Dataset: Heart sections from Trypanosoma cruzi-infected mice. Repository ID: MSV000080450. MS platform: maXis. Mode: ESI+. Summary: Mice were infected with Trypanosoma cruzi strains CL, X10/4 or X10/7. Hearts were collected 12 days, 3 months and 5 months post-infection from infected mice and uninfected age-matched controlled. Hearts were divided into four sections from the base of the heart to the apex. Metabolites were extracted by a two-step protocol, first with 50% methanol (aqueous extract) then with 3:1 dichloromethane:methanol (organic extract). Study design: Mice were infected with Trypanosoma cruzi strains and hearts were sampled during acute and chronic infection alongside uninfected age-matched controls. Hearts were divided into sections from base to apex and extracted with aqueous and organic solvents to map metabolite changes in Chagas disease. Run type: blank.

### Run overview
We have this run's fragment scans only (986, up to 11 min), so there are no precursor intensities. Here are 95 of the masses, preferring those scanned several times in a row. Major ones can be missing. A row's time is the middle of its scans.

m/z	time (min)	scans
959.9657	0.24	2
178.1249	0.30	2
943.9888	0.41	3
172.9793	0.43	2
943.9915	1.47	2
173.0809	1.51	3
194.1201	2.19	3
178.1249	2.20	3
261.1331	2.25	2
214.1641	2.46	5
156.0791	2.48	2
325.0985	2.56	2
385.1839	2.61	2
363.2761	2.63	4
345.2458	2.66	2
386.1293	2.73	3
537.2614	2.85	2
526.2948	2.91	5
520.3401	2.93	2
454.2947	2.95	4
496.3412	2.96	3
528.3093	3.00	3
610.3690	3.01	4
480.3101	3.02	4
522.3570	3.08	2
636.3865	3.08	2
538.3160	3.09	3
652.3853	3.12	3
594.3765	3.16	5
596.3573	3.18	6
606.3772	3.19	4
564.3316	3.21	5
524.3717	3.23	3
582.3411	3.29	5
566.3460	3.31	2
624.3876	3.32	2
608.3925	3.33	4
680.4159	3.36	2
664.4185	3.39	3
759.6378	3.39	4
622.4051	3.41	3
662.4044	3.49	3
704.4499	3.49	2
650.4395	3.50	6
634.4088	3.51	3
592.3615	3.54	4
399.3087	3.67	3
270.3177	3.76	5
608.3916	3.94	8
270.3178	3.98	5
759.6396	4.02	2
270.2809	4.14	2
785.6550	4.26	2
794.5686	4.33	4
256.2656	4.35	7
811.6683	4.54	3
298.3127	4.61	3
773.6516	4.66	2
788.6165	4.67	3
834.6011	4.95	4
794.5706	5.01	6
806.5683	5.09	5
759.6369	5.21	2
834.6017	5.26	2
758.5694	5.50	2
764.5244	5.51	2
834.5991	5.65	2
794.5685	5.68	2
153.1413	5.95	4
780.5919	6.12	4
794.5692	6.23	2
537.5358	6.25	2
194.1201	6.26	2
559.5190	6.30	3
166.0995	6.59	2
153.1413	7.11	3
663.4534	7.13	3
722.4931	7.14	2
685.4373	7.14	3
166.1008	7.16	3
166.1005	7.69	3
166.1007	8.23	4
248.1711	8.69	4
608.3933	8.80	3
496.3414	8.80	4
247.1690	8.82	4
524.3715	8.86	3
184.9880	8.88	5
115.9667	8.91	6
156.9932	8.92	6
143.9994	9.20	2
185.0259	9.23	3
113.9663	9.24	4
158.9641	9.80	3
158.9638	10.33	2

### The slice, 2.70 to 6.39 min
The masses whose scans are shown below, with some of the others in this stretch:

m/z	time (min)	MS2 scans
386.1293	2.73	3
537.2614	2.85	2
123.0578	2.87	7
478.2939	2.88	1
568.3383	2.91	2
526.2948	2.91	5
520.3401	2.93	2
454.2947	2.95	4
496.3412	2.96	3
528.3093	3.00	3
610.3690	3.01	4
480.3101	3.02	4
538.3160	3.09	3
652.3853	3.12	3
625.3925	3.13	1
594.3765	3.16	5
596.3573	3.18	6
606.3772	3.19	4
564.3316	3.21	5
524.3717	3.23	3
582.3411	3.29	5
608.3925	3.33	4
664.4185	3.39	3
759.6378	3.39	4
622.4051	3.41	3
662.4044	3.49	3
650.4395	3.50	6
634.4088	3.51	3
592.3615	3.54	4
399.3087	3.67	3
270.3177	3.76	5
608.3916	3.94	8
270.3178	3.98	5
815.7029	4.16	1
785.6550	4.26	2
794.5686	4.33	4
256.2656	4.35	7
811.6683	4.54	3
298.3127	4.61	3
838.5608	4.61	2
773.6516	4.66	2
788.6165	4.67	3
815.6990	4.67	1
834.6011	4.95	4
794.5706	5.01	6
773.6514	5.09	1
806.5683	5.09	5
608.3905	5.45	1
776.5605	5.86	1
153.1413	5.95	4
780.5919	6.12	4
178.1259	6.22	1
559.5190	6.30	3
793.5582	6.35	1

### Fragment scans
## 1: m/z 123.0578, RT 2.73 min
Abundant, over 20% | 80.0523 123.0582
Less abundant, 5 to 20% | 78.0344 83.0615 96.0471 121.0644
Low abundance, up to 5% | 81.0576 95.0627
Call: Tentative composition C4H12O2P+. May be an in-source fragment.

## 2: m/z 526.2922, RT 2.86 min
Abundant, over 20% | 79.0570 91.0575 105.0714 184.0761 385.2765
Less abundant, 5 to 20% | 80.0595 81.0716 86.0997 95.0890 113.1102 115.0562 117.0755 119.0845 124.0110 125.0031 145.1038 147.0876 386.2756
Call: Tentative composition C27H45NO7P+. (p = 0.80). Likely class: Glycerophospholipids.
Peak assignments:
  119.0845 = C9H11+
  385.2765 = C25H37O3+

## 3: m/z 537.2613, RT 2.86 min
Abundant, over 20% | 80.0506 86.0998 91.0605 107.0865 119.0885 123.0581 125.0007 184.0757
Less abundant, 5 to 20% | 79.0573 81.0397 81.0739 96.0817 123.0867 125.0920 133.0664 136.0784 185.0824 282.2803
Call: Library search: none. No formula scored well. Fragments with one fitting formula: 107.0865 C8H11+, 96.0817 C6H10N+, 80.0506 C5H6N+.

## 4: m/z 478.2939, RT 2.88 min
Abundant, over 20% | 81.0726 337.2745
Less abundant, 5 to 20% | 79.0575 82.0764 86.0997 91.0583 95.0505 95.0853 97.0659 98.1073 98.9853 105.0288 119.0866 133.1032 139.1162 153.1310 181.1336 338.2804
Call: lysophosphatidylethanolamine; LPE 18:2; C23H44NO7P; [M+H]+. The chain is known only by its carbons and double bonds.
Peak assignments:
  95.0505 = C6H7O+
  95.0853 = C7H11+
  97.0659 = C6H9O+
  98.9853 = H4O4P+
  119.0866 = C9H11+
  337.2745 = C21H37O3+

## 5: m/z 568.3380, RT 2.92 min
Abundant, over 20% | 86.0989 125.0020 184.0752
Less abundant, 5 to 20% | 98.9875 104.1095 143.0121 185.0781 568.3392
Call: Tentatively the lipid LPC 22:6 (C30H50NO7P, [M+H]+). (p = 0.54)

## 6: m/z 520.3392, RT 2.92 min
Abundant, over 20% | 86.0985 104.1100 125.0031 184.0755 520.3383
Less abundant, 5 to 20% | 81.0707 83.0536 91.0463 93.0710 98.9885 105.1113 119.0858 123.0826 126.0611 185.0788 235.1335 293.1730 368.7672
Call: Likely formula C26H50NO7P ([M+H]+, ion C26H51NO7P+). This scan alone may not settle the call. (p = 0.78).
Peak assignments:
  81.0707 = C6H9+
  93.0710 = C7H9+
  119.0858 = C9H11+
  235.1335 = C14H19O3+
  520.3383 = precursor

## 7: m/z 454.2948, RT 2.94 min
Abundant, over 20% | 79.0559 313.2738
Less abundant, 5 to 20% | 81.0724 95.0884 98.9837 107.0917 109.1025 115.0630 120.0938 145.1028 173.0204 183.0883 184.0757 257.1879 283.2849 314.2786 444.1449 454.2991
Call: Tentative composition C21H45NO7P+. (p = 0.71). Likely class: Glycerophospholipids.
Peak assignments:
  98.9837 = H4O4P+
  109.1025 = C8H13+
  173.0204 = C3H10O6P+
  313.2738 = C19H37O3+

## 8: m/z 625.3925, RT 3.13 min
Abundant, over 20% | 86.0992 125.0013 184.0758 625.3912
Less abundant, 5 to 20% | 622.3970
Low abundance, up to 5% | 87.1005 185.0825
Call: Tentatively the lipid PC 22:1;O2 (C30H58NO10P, [M+H]+). The selected precursor is its M+1 isotope peak. (p = 0.68)

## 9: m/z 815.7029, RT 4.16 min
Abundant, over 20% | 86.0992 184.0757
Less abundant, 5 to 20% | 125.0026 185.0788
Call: Lipid SM 42:1;O2 (C47H95N2O6P, [M+H]+); chains and positions are not fixed. (p = 0.94)

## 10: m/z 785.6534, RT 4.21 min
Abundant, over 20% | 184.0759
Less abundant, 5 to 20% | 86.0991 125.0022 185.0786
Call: Lipid SM 40:2;O2 (C45H89N2O6P, [M+H]+); chains and positions are not fixed. (p = 1.00)

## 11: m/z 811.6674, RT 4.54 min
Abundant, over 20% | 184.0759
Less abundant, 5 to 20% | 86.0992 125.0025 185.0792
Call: Likely formula C47H91N2O6P ([M+H]+, ion C47H92N2O6P+). (p = 0.95) Likely class: Sphingolipids.

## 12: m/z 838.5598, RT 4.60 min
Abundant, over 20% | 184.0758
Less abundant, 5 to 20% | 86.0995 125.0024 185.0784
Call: Tentative composition C44H82NNaO10P+. (p = 0.82) Likely class: Glycerophospholipids. This ion alone may not settle the call.

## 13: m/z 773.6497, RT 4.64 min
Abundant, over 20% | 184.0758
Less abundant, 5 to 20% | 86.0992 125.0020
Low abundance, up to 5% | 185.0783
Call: Likely formula C44H89N2O6P ([M+H]+, ion C44H90N2O6P+). (p = 0.95) Likely class: Sphingolipids.

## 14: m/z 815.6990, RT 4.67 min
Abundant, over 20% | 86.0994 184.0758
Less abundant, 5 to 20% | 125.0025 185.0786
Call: Lipid SM 42:1;O2 (C47H95N2O6P, [M+H]+); chains and positions are not fixed. (p = 0.94)

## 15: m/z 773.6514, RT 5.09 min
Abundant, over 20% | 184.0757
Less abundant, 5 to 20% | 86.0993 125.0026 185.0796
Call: Likely formula C44H89N2O6P ([M+H]+, ion C44H90N2O6P+). (p = 0.96) Likely class: Sphingolipids.

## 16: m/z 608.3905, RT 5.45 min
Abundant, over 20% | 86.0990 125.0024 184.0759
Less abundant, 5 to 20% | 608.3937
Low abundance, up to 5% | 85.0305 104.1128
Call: Tentatively the lipid PC 22:1;O (C30H58NO9P, [M+H]+). (p = 0.61)

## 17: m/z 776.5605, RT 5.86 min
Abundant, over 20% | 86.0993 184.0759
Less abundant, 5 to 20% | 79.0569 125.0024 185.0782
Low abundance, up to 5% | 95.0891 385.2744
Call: Tentative composition C45H79NO7P+. (p = 0.82) Likely class: Glycerophospholipids. This scan alone may not settle the call.

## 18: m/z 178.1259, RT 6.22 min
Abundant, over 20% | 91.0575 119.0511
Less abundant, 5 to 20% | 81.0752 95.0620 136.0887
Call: Tentative composition C8H20NOS+. (p = 0.84).
Peak assignments:
  91.0575 = C4H11S+

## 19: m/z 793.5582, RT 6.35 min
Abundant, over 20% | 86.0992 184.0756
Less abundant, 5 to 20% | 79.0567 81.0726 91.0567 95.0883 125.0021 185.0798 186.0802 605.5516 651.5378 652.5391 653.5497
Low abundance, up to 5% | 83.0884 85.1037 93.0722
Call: Ion formula C45H79NO8P+; adduct and structure open. The selected precursor is its M+1 isotope peak. (p = 0.97)

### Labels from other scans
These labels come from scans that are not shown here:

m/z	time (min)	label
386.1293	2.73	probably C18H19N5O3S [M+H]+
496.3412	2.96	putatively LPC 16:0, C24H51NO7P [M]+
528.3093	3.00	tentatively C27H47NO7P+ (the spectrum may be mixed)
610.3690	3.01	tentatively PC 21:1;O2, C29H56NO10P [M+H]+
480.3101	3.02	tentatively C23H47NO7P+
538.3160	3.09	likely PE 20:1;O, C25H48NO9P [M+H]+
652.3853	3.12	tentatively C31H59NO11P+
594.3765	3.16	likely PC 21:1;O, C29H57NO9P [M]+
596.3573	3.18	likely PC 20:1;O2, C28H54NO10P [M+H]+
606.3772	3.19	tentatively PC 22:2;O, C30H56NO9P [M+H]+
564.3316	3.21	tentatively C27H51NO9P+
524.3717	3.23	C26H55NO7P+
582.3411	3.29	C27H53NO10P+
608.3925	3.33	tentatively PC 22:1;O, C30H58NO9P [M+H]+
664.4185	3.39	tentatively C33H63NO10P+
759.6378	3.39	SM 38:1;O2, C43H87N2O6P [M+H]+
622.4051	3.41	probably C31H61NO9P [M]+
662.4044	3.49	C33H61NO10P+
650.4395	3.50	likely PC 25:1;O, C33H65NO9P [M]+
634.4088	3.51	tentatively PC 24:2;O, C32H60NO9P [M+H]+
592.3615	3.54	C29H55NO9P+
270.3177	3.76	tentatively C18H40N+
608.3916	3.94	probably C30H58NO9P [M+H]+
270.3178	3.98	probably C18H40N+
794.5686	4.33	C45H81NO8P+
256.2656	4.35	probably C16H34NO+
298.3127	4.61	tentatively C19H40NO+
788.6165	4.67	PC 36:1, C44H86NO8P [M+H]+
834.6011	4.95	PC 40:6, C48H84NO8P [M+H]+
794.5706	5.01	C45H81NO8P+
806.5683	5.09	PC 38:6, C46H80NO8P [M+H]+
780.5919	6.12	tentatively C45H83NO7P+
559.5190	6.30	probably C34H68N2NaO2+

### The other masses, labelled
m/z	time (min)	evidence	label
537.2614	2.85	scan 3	unlabelled
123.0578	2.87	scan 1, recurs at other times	tentatively C4H12O2P+ (perhaps background, or a peak's tail)
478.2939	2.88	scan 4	LPE 18:2, C23H44NO7P [M+H]+
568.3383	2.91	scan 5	tentatively LPC 22:6, C30H50NO7P [M+H]+
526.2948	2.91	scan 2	tentatively C27H45NO7P+
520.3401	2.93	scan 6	probably C26H50NO7P [M+H]+
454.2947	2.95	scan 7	tentatively C21H45NO7P+
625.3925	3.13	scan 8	perhaps an isotope peak of C30H59NO10P+
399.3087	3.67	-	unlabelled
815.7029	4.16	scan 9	SM 42:1;O2, C47H95N2O6P [M+H]+
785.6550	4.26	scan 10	SM 40:2;O2, C45H89N2O6P [M+H]+
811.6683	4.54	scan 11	probably C47H91N2O6P [M+H]+
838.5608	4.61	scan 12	tentatively C44H82NNaO10P+
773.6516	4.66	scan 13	probably C44H89N2O6P [M+H]+
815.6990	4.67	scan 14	SM 42:1;O2, C47H95N2O6P [M+H]+
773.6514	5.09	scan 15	probably C44H89N2O6P [M+H]+
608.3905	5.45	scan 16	tentatively PC 22:1;O, C30H58NO9P [M+H]+
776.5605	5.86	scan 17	tentatively C45H79NO7P+
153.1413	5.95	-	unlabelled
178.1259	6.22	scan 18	tentatively C8H20NOS+
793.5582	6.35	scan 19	perhaps an isotope peak of C45H79NO8P+